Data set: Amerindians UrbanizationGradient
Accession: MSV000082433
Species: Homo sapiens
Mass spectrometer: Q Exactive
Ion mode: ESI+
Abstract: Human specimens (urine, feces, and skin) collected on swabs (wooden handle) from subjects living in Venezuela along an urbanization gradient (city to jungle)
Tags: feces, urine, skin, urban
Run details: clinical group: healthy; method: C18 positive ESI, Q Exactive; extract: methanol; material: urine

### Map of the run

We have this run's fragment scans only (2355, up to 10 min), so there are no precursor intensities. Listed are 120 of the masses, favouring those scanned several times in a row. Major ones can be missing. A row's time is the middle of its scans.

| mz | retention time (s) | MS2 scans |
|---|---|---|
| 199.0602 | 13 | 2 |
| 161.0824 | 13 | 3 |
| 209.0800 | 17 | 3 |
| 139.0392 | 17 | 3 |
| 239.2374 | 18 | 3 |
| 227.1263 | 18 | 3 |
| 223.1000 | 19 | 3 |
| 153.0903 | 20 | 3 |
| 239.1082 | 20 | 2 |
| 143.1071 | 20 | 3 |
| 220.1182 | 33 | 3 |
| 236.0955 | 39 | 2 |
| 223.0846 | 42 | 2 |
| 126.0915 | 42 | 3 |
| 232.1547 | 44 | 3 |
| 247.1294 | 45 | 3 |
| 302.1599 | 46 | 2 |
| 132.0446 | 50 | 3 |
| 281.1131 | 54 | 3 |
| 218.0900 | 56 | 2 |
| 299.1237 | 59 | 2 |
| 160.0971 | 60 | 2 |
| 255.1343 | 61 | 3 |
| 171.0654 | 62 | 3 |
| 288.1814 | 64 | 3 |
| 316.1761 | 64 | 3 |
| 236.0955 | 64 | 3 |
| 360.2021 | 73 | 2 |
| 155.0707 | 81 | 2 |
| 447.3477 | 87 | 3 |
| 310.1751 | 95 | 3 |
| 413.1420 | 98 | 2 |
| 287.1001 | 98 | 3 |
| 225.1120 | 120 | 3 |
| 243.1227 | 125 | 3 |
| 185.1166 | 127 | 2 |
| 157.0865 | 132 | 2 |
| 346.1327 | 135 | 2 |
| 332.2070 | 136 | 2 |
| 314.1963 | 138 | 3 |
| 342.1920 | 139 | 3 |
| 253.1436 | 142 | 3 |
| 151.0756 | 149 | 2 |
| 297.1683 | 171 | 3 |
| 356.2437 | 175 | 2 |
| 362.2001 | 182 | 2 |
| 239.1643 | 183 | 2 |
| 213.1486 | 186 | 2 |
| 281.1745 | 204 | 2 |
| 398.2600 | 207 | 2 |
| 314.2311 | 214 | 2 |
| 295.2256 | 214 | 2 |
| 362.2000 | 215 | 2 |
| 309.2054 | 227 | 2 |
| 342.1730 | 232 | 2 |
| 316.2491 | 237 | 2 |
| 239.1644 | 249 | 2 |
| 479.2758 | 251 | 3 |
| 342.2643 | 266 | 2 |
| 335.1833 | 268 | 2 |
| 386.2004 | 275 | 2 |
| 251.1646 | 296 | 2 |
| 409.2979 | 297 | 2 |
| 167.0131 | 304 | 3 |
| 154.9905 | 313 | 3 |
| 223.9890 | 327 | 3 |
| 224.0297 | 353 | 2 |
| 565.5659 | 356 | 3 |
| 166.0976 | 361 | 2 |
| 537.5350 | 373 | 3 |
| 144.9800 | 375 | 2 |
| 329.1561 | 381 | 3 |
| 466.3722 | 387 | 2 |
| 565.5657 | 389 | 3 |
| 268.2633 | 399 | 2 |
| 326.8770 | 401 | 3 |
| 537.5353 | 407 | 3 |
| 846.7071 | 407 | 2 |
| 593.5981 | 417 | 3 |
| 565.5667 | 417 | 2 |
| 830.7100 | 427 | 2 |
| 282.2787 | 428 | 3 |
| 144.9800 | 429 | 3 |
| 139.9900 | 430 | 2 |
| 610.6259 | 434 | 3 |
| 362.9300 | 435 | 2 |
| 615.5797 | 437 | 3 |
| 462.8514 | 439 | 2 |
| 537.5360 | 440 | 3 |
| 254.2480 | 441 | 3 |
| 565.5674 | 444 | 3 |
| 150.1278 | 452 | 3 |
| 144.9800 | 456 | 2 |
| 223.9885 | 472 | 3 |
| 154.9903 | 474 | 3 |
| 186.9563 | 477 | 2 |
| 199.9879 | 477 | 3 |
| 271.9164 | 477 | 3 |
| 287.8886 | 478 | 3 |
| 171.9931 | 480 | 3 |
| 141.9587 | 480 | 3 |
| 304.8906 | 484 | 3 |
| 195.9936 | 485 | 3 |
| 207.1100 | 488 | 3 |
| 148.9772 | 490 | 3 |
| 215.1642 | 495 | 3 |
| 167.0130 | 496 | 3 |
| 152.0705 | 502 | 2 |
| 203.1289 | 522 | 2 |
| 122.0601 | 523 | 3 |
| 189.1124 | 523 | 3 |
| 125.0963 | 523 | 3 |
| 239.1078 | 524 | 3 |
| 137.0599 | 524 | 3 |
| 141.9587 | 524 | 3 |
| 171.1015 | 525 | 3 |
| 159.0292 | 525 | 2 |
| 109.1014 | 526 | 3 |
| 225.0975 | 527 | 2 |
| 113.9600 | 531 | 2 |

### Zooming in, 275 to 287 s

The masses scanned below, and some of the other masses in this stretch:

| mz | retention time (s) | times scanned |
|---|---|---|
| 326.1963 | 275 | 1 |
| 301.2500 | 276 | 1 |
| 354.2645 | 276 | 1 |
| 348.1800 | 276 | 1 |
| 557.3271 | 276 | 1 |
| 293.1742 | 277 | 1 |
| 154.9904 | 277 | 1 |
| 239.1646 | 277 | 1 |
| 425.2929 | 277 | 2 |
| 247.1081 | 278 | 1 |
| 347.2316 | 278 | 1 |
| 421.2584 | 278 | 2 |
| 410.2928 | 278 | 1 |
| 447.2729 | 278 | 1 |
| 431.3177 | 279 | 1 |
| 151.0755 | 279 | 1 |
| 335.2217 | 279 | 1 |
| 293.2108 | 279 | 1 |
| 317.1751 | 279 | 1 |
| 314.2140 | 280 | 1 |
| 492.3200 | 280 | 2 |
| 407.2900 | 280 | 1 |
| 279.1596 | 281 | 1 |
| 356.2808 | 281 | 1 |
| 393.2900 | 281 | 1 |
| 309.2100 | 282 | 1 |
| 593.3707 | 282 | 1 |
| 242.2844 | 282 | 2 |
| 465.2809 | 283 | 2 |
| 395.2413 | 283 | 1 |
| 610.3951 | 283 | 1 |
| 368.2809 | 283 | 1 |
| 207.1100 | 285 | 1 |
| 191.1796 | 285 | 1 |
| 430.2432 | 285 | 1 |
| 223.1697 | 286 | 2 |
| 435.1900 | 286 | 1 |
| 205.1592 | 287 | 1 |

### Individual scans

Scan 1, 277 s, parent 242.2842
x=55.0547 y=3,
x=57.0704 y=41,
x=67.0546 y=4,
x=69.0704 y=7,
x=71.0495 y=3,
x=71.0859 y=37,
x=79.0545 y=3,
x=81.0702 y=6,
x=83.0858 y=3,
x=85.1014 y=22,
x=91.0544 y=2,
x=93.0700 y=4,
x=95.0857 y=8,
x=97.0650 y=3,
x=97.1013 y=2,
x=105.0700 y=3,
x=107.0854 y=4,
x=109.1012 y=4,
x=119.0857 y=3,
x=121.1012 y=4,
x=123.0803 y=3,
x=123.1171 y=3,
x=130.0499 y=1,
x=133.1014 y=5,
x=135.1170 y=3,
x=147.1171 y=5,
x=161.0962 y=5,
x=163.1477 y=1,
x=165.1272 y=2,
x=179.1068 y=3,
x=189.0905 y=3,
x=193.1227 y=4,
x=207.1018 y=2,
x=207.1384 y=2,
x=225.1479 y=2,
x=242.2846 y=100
Ion formula C16H36N+; adduct and structure open. Class: Organonitrogen compounds.
Assigned peaks:
242.2846: C16H36N+ precursor
85.1014: C6H13+
83.0858: C6H11+
71.0859: C5H11+
69.0704: C5H9+
57.0704: C4H9+
55.0547: C4H7+

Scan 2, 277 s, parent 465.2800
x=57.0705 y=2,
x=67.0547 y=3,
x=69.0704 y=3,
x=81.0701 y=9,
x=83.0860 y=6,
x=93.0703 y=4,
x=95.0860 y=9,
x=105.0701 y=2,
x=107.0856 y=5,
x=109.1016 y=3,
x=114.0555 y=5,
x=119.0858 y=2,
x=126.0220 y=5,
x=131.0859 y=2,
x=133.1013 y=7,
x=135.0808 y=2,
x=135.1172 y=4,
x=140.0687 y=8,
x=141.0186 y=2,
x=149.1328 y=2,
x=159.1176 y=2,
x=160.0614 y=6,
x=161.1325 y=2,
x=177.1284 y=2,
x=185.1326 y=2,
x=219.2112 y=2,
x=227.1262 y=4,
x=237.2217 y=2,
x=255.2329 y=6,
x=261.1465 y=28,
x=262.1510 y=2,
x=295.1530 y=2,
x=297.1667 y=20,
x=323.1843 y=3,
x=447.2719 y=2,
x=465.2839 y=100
Low-mass fragments fit 161.1325 C12H17+, 159.1176 C12H15+, 149.1328 C11H17+, 135.1172 C10H15+, 135.0808 C9H11O+, 133.1013 C10H13+, 131.0859 C10H11+, 119.0858 C9H11+, 114.0555 C5H8NO2+, 109.1016 C8H13+, 107.0856 C8H11+, 105.0701 C8H9+, 95.0860 C7H11+, 93.0703 C7H9+, 83.0860 C6H11+, 81.0701 C6H9+, 69.0704 C5H9+, 67.0547 C5H7+, 57.0705 C4H9+.

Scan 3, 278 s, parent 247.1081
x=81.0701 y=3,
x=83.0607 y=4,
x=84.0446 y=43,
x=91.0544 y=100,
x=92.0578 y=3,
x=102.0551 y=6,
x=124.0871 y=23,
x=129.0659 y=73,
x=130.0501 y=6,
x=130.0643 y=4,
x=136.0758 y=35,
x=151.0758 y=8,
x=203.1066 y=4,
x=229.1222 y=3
[M+H]+, C13H14N2O3, O=C1CCC(NC(=O)Cc2ccccc2)C(=O)N1, Antineoplaston A10 [level 2].
Assigned peaks:
136.0758: C8H10NO+ from *NC(=O)Cc1ccccc1
129.0659: C5H9N2O2+ from *NC1CCC(=O)NC1=O
91.0544: C7H7+ benzyl/tropylium
84.0446: C4H6NO+
83.0607: C4H7N2+

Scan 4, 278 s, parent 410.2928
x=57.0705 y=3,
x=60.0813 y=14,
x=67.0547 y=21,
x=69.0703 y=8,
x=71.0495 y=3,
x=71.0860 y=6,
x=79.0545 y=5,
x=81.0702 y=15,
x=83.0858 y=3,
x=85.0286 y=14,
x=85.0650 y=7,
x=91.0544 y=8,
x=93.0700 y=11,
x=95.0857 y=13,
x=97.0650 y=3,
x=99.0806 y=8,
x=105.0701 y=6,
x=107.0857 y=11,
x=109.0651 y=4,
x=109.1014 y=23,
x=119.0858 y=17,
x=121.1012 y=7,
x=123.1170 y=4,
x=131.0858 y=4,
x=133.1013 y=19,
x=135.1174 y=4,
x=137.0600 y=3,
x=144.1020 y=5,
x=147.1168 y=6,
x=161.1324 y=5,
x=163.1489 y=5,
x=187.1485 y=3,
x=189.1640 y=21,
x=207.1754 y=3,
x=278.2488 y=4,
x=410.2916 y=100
Fragments are those of a acylcarnitine. Mass fits CAR 16:3;O, C23H39NO5, as [M+H]+.
Assigned peaks:
410.2916: C23H40NO5+ precursor
278.2488: C18H32NO+
207.1754: C14H23O+
189.1640: C14H21+
187.1485: C14H19+
163.1489: C12H19+
161.1324: C12H17+
147.1168: C11H15+
144.1020: C7H14NO2+
137.0600: C8H9O2+
135.1174: C10H15+
133.1013: C10H13+
131.0858: C10H11+
123.1170: C9H15+
121.1012: C9H13+
119.0858: C9H11+
109.1014: C8H13+
109.0651: C7H9O+
107.0857: C8H11+
105.0701: C8H9+
99.0806: C6H11O+
97.0650: C6H9O+
95.0857: C7H11+
93.0700: C7H9+
91.0544: C7H7+
85.0650: C5H9O+
85.0286: C4H5O2+
83.0858: C6H11+
81.0702: C6H9+
79.0545: C6H7+
71.0860: C5H11+
71.0495: C4H7O+
69.0703: C5H9+
67.0547: C5H7+
60.0813: C3H10N+
57.0705: C4H9+

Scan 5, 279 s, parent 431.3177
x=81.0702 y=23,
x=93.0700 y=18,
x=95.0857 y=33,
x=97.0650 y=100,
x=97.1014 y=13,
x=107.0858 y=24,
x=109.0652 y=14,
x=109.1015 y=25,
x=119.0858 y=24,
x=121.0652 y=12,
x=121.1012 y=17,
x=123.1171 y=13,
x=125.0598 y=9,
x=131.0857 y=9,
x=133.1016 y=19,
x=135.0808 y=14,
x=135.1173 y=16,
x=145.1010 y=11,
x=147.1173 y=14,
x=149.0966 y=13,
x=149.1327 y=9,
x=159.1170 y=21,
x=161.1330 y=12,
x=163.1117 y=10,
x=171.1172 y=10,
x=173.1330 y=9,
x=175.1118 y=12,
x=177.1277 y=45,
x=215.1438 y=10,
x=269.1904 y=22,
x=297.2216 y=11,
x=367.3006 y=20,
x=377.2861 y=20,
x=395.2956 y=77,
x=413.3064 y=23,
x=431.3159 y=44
Best structure, with high confidence: CC(CCCC(C)C1CCC2C3C(O)CC4=CC(=O)CCC4(C)C3CCC12C)C(=O)O (C27H42O4, [M+H]+).
Chance of each structure for C27H42O4 [M+H]+:
CC(CCCC(C)C1CCC2C3C(O)CC4=CC(=O)CCC4(C)C3CCC12C)C(=O)O: 0.95
none of these: 0.05
Assigned peaks:
431.3159: C27H43O4+ precursor
413.3064: C27H41O3+ (H2O lost)
395.2956: C27H39O2+ (2 H2O lost)
377.2861: C27H37O+ (3 H2O lost)
367.3006: C26H39O+ (CH2O2 + H2O lost)
297.2216: C21H29O+
269.1904: C19H25O+
215.1438: C15H19O+
177.1277: C12H17O+
175.1118: C12H15O+
173.1330: C13H17+
171.1172: C13H15+
163.1117: C11H15O+
161.1330: C12H17+
159.1170: C12H15+
149.1327: C11H17+
149.0966: C10H13O+
147.1173: C11H15+
145.1010: C11H13+
135.1173: C10H15+
135.0808: C9H11O+
133.1016: C10H13+
131.0857: C10H11+
125.0598: C7H9O2+
123.1171: C9H15+
121.1012: C9H13+
121.0652: C8H9O+
119.0858: C9H11+
109.1015: C8H13+
109.0652: C7H9O+
107.0858: C8H11+
97.1014: C7H13+
97.0650: C6H9O+
95.0857: C7H11+
93.0700: C7H9+
81.0702: C6H9+

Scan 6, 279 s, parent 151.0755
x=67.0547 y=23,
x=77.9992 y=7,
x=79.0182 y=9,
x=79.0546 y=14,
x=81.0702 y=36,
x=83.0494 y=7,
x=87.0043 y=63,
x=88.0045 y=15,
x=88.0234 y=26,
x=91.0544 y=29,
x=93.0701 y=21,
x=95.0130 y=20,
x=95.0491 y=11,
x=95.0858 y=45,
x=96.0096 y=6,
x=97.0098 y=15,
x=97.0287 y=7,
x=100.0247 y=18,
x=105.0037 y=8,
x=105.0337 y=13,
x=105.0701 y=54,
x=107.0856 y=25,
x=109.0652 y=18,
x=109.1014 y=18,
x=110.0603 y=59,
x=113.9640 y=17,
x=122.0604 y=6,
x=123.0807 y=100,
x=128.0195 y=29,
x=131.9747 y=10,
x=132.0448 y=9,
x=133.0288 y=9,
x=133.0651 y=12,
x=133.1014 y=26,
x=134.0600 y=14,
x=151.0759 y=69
Ion formula C9H11O2+; adduct and structure open. May be an in-source fragment.
Assigned peaks:
151.0759: C9H11O2+ precursor
133.0651: C9H9O+ (H2O lost)
123.0807: C8H11O+ (CO lost)
109.0652: C7H9O+ (C2H2O lost)
107.0856: C8H11+ (CO2 lost)
105.0701: C8H9+ (CH2O2 lost)
105.0337: C7H5O+ (C2H6O lost)
97.0287: C5H5O2+ (C4H6 lost)
95.0858: C7H11+ (C2O2 lost)
95.0491: C6H7O+ (C3H4O lost)
95.0130: C5H3O2+ (C4H8 lost)
93.0701: C7H9+ (C2H2O2 lost)
91.0544: C7H7+ (C2H4O2 lost)
83.0494: C5H7O+ (C4H4O lost)
81.0702: C6H9+ (C3H2O2 lost)
79.0546: C6H7+ (C3H4O2 lost)
79.0182: C5H3O+ (C4H8O lost)
67.0547: C5H7+ (C4H4O2 lost)

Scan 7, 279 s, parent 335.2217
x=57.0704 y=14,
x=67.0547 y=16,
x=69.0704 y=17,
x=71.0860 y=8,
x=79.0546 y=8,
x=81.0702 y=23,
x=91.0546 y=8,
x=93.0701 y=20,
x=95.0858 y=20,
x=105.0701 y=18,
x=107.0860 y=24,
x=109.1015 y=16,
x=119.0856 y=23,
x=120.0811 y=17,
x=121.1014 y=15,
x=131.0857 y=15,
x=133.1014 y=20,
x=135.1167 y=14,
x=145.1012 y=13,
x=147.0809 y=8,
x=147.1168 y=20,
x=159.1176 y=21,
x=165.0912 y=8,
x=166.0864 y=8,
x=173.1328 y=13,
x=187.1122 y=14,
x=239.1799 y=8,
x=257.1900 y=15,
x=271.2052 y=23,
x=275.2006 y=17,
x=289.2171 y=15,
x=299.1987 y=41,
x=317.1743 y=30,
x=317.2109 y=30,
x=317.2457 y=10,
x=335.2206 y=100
Losses from the precursor: H2O to 317.2109, CH2O2 to 289.2171, C2H4O2 to 275.2006, CH2O2 + H2O to 271.2052. Low-mass fragments fit 173.1328 C13H17+, 159.1176 C12H15+, 147.1168 C11H15+, 145.1012 C11H13+, 135.1167 C10H15+, 133.1014 C10H13+, 131.0857 C10H11+, 121.1014 C9H13+, 120.0811 C8H10N+, 119.0856 C9H11+, 109.1015 C8H13+, 107.0860 C8H11+, 105.0701 C8H9+, 95.0858 C7H11+, 93.0701 C7H9+, 91.0546 C7H7+, 81.0702 C6H9+, 79.0546 C6H7+, 71.0860 C5H11+, 69.0704 C5H9+, 67.0547 C5H7+, 57.0704 C4H9+. Possible markers: 120.0811 (phenylalanine immonium), 91.0546 (benzyl or tropylium).

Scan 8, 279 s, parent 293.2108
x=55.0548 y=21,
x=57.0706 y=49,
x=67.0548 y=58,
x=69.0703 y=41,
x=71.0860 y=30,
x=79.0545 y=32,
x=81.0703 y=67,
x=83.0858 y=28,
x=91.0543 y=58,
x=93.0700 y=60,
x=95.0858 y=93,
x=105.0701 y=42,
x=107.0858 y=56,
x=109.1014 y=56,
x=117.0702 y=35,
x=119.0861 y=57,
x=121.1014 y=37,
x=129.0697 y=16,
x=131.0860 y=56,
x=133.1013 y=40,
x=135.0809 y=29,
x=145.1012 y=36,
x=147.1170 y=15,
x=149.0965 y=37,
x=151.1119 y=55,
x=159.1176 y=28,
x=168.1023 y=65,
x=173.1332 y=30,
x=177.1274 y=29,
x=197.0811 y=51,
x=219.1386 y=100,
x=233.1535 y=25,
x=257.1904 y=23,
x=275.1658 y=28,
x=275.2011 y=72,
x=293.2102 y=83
Ion formula C18H29O3+; adduct and structure open.
Assigned peaks:
293.2102: C18H29O3+ precursor
275.2011: C18H27O2+ (H2O lost)
257.1904: C18H25O+ (2 H2O lost)
233.1535: C15H21O2+ (C3H8O lost)
219.1386: C14H19O2+ (C4H10O lost)
177.1274: C12H17O+
173.1332: C13H17+
159.1176: C12H15+
151.1119: C10H15O+
149.0965: C10H13O+
147.1170: C11H15+
145.1012: C11H13+
135.0809: C9H11O+
133.1013: C10H13+
131.0860: C10H11+
129.0697: C10H9+
121.1014: C9H13+
119.0861: C9H11+
117.0702: C9H9+
109.1014: C8H13+
107.0858: C8H11+
105.0701: C8H9+
95.0858: C7H11+
93.0700: C7H9+
91.0543: C7H7+
83.0858: C6H11+
81.0703: C6H9+
79.0545: C6H7+
71.0860: C5H11+
69.0703: C5H9+
67.0548: C5H7+
57.0706: C4H9+
55.0548: C4H7+

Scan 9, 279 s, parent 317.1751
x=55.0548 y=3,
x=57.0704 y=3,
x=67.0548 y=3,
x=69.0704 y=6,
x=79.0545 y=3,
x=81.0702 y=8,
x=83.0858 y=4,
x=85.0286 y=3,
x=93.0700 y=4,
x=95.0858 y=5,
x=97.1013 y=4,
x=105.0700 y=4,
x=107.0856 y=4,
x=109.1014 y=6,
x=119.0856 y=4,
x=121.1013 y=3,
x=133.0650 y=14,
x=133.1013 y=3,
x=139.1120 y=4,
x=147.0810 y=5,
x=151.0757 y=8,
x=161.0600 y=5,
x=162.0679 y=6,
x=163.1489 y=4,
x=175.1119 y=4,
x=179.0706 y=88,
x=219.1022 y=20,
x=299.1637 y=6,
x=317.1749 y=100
Ion formula C19H25O4+; adduct and structure open.
Assigned peaks:
317.1749: C19H25O4+ precursor
299.1637: C19H23O3+ (H2O lost)
219.1022: C13H15O3+ (C6H10O lost)
179.0706: C10H11O3+
175.1119: C12H15O+
163.1489: C12H19+
161.0600: C10H9O2+
151.0757: C9H11O2+
147.0810: C10H11O+
139.1120: C9H15O+
133.0650: C9H9O+
119.0856: C9H11+
109.1014: C8H13+
107.0856: C8H11+
105.0700: C8H9+
97.1013: C7H13+
95.0858: C7H11+
93.0700: C7H9+
83.0858: C6H11+
81.0702: C6H9+
69.0704: C5H9+

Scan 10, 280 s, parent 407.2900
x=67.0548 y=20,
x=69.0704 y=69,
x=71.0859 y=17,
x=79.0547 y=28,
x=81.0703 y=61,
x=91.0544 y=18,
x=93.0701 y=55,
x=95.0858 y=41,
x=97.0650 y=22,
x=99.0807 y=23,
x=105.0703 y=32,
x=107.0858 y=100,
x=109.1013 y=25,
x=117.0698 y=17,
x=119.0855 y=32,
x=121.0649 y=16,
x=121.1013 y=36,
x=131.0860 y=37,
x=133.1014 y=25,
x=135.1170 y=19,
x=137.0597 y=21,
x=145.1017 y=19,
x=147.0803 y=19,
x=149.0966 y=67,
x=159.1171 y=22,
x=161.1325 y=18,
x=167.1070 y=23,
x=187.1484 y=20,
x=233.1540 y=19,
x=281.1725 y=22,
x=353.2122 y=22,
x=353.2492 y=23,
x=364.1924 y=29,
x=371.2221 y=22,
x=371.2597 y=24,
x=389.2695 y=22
Ion formula probably C23H39N2O4+. Another ion of the same compound would help confirm this.
Assigned peaks:
233.1540: C15H21O2+
187.1484: C14H19+
167.1070: C10H15O2+
161.1325: C12H17+
159.1171: C12H15+
149.0966: C10H13O+
147.0803: C10H11O+
145.1017: C11H13+
137.0597: C8H9O2+
135.1170: C10H15+
133.1014: C10H13+
131.0860: C10H11+
121.1013: C9H13+
121.0649: C8H9O+
119.0855: C9H11+
117.0698: C9H9+
109.1013: C8H13+
107.0858: C8H11+
105.0703: C8H9+
99.0807: C6H11O+
97.0650: C6H9O+
95.0858: C7H11+
93.0701: C7H9+
91.0544: C7H7+
81.0703: C6H9+
79.0547: C6H7+
71.0859: C5H11+
69.0704: C5H9+
67.0548: C5H7+

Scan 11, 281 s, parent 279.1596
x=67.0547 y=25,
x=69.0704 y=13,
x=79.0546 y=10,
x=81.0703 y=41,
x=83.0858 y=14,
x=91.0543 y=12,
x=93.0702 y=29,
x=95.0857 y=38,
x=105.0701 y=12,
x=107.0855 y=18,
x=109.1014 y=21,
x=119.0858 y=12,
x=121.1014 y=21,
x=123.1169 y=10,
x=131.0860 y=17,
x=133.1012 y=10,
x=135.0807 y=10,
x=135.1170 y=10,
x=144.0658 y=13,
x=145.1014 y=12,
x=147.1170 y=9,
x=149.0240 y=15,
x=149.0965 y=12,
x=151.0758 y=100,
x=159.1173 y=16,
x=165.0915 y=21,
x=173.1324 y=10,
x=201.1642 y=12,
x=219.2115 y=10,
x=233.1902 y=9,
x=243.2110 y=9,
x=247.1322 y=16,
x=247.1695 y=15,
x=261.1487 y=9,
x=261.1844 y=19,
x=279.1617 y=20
Ion formula C16H23O4+; adduct and structure open.
Assigned peaks:
279.1617: C16H23O4+ precursor
261.1487: C16H21O3+ (H2O lost)
247.1322: C15H19O3+ (CH4O lost)
201.1642: C15H21+ (CH2O4 lost)
173.1324: C13H17+
165.0915: C10H13O2+
159.1173: C12H15+
151.0758: C9H11O2+
149.0965: C10H13O+
149.0240: C8H5O3+
147.1170: C11H15+
145.1014: C11H13+
135.1170: C10H15+
135.0807: C9H11O+
133.1012: C10H13+
131.0860: C10H11+
123.1169: C9H15+
121.1014: C9H13+
119.0858: C9H11+
109.1014: C8H13+
107.0855: C8H11+
105.0701: C8H9+
95.0857: C7H11+
93.0702: C7H9+
91.0543: C7H7+
83.0858: C6H11+
81.0703: C6H9+
79.0546: C6H7+
69.0704: C5H9+
67.0547: C5H7+

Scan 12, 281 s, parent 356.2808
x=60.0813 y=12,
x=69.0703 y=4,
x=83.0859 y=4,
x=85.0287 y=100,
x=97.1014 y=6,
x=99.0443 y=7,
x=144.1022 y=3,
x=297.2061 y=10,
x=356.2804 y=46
Level 3: CAR 13:1 | C20H37NO4 | [M+H]+.
Assigned peaks:
356.2804: C20H38NO4+ precursor
297.2061: C17H29O4+ (C3H9N lost)
99.0443: C5H7O2+
97.1014: C7H13+
85.0287: C4H5O2+
60.0813: C3H10N+

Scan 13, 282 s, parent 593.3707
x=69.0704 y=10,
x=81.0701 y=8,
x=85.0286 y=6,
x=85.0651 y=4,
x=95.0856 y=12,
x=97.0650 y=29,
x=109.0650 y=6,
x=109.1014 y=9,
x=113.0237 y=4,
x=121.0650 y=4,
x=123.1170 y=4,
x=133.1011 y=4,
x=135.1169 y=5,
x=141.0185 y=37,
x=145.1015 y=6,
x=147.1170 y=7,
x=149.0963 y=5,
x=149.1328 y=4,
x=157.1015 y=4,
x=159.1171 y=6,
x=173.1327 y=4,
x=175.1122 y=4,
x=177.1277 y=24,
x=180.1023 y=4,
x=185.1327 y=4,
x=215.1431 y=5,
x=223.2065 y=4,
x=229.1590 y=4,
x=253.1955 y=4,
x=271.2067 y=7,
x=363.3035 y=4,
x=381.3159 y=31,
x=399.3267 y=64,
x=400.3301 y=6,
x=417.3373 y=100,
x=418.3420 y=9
Ion C33H53O9+, likely [M+H]+ of C33H52O9; structure open.
Assigned peaks:
417.3373: C27H45O3+
399.3267: C27H43O2+
381.3159: C27H41O+
363.3035: C27H39+
271.2067: C19H27O+
253.1955: C19H25+
229.1590: C16H21O+
215.1431: C15H19O+
177.1277: C12H17O+
173.1327: C13H17+
159.1171: C12H15+
149.1328: C11H17+
149.0963: C10H13O+
147.1170: C11H15+
145.1015: C11H13+
141.0185: C6H5O4+
135.1169: C10H15+
133.1011: C10H13+
123.1170: C9H15+
121.0650: C8H9O+
109.1014: C8H13+
109.0650: C7H9O+
97.0650: C6H9O+
95.0856: C7H11+
85.0286: C4H5O2+
81.0701: C6H9+
69.0704: C5H9+

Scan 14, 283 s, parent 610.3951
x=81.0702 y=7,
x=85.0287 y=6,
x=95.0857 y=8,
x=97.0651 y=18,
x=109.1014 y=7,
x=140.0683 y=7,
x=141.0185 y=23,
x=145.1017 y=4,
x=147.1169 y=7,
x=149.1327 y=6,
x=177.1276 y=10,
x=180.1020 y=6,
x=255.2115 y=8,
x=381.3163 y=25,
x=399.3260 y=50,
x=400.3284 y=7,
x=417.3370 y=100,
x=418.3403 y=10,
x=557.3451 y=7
Appears at about the same time as scan 13, and the two masses fit one molecule, C33H52O9, as [M+H]+ there and [M+NH4]+ here. That would make the ion C33H56NO9+.
Assigned peaks:
417.3370: C27H45O3+
399.3260: C27H43O2+
381.3163: C27H41O+
255.2115: C19H27+
180.1020: C10H14NO2+
177.1276: C12H17O+
149.1327: C11H17+
147.1169: C11H15+
141.0185: C6H5O4+
109.1014: C8H13+
97.0651: C6H9O+
95.0857: C7H11+
85.0287: C4H5O2+
81.0702: C6H9+

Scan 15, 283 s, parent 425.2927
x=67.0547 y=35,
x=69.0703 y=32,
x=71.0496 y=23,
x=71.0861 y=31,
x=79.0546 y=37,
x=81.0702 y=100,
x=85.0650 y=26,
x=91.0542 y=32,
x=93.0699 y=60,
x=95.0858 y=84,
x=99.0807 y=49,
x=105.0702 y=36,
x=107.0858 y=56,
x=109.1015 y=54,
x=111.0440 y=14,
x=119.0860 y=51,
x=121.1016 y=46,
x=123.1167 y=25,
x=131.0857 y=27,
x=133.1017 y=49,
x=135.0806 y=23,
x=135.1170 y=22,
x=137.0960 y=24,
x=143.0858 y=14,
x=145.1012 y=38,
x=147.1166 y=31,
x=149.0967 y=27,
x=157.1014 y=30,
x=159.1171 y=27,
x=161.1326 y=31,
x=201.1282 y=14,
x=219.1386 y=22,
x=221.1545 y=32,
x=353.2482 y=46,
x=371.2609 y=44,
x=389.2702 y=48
Ion C24H41O6+, likely [M+H]+ of C24H40O6; structure open.
Chance of each structure for C24H40O6 [M+H]+:
muqubilone, CC(=O)CCCC(C)(C)C(=O)CCC(C)=CCCC1(C)CCC(C(C)C(=O)O)OO1: 0.23
CCC1C(CCCCCCC2(C)CC(C)(CC(=O)O)OO2)C2C(O)C(O)C=C(C)C12: 0.04
none of these: 0.73
Assigned peaks:
389.2702: C24H37O4+ (2 H2O lost)
353.2482: C24H33O2+
221.1545: C14H21O2+
219.1386: C14H19O2+
201.1282: C14H17O+
161.1326: C12H17+
159.1171: C12H15+
157.1014: C12H13+
149.0967: C10H13O+
147.1166: C11H15+
145.1012: C11H13+
143.0858: C11H11+
137.0960: C9H13O+
135.1170: C10H15+
135.0806: C9H11O+
133.1017: C10H13+
131.0857: C10H11+
123.1167: C9H15+
121.1016: C9H13+
119.0860: C9H11+
111.0440: C6H7O2+
109.1015: C8H13+
107.0858: C8H11+
105.0702: C8H9+
99.0807: C6H11O+
95.0858: C7H11+
93.0699: C7H9+
91.0542: C7H7+
85.0650: C5H9O+
81.0702: C6H9+
79.0546: C6H7+
71.0861: C5H11+
71.0496: C4H7O+
69.0703: C5H9+
67.0547: C5H7+

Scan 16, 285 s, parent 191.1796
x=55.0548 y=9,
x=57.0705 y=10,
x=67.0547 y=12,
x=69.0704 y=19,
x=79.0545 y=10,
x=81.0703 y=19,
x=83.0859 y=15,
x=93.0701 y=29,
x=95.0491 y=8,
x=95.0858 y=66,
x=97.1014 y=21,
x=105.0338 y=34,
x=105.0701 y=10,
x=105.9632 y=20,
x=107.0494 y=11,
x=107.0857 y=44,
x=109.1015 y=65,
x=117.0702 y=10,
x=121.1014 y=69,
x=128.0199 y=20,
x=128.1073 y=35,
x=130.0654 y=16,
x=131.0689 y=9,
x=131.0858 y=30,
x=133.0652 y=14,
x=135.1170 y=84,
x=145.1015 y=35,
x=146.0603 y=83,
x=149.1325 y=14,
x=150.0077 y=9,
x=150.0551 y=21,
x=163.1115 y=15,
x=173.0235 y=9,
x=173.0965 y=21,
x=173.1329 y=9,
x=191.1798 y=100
Ion formula C14H23+; adduct and structure open.
Assigned peaks:
191.1798: C14H23+ precursor
149.1325: C11H17+ (C3H6 lost)
135.1170: C10H15+ (C4H8 lost)
121.1014: C9H13+ (C5H10 lost)
109.1015: C8H13+ (C6H10 lost)
107.0857: C8H11+ (C6H12 lost)
105.0701: C8H9+ (C6H14 lost)
97.1014: C7H13+ (C7H10 lost)
95.0858: C7H11+ (C7H12 lost)
93.0701: C7H9+ (C7H14 lost)
83.0859: C6H11+
81.0703: C6H9+
79.0545: C6H7+
69.0704: C5H9+
67.0547: C5H7+
57.0705: C4H9+
55.0548: C4H7+

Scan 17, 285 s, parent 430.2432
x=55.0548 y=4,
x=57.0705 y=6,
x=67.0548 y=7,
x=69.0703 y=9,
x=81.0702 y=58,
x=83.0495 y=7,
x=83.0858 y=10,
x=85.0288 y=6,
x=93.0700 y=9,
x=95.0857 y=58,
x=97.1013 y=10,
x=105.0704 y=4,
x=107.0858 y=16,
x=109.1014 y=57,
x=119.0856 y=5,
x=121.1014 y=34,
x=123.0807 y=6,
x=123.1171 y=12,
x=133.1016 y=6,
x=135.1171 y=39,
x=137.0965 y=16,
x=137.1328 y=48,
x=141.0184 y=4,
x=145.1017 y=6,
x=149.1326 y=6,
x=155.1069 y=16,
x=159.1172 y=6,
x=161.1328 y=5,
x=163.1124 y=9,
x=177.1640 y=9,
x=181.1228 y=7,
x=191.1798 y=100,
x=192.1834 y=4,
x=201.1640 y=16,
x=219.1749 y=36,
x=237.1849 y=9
Ion C21H36NO8+, likely [M+NH4]+ of C21H32O8; structure open.
Assigned peaks:
237.1849: C15H25O2+
219.1749: C15H23O+
201.1640: C15H21+
191.1798: C14H23+
181.1228: C11H17O2+
177.1640: C13H21+
163.1124: C11H15O+
161.1328: C12H17+
159.1172: C12H15+
155.1069: C9H15O2+
149.1326: C11H17+
145.1017: C11H13+
141.0184: C6H5O4+
137.1328: C10H17+
137.0965: C9H13O+
135.1171: C10H15+
133.1016: C10H13+
123.1171: C9H15+
123.0807: C8H11O+
121.1014: C9H13+
119.0856: C9H11+
109.1014: C8H13+
107.0858: C8H11+
105.0704: C8H9+
97.1013: C7H13+
95.0857: C7H11+
93.0700: C7H9+
85.0288: C4H5O2+
83.0858: C6H11+
83.0495: C5H7O+
81.0702: C6H9+
69.0703: C5H9+
67.0548: C5H7+
57.0705: C4H9+
55.0548: C4H7+

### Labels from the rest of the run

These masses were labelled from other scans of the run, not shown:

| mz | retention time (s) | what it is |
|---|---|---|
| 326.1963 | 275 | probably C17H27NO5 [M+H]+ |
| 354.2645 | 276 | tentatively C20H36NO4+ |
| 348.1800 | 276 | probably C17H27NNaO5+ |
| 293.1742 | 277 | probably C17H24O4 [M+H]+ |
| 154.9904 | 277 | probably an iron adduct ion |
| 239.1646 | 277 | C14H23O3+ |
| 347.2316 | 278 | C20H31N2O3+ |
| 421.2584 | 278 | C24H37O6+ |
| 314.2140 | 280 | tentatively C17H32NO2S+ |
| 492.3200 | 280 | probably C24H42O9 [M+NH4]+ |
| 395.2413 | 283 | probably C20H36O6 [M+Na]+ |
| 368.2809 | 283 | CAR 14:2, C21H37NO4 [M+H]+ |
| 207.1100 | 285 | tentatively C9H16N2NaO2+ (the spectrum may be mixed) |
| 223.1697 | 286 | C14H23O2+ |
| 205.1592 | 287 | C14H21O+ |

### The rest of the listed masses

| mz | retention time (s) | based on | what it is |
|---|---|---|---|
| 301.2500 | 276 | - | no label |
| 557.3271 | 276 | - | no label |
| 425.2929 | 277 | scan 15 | probably C24H40O6 [M+H]+ |
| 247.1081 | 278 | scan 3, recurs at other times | putatively Antineoplaston A10, C13H14N2O3 [M+H]+ (perhaps background, or a peak's tail) |
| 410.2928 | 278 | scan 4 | CAR 16:3;O, C23H39NO5 [M+H]+ |
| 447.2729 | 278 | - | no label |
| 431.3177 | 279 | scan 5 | CC(CCCC(C)C1CCC2C3C(O)CC4=CC(=O)CCC4(C)C3CCC12C)C(=O)O, C27H42O4 [M+H]+ |
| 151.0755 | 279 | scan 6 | C9H11O2+ |
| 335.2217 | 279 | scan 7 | no label |
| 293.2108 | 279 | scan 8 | C18H29O3+ |
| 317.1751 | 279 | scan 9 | C19H25O4+ |
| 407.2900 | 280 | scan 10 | tentatively C23H39N2O4+ |
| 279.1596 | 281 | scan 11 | C16H23O4+ |
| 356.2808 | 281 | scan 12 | CAR 13:1, C20H37NO4 [M+H]+ |
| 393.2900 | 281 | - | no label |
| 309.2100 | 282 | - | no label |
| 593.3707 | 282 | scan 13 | probably C33H52O9 [M+H]+ |
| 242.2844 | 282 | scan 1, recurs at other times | C16H36N+ (perhaps background, or a peak's tail) |
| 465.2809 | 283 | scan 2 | no label |
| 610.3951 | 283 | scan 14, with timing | probably [M+NH4]+ of the molecule that gives 593.3707 (C33H52O9) |
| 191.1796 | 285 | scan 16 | C14H23+ |
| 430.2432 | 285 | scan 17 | probably C21H32O8 [M+NH4]+ |
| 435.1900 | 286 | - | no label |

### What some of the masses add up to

- At 282 s, 2 masses probably come from one molecule, C33H52O9: 593.3707 [M+H]+ and 610.3951 [M+NH4]+.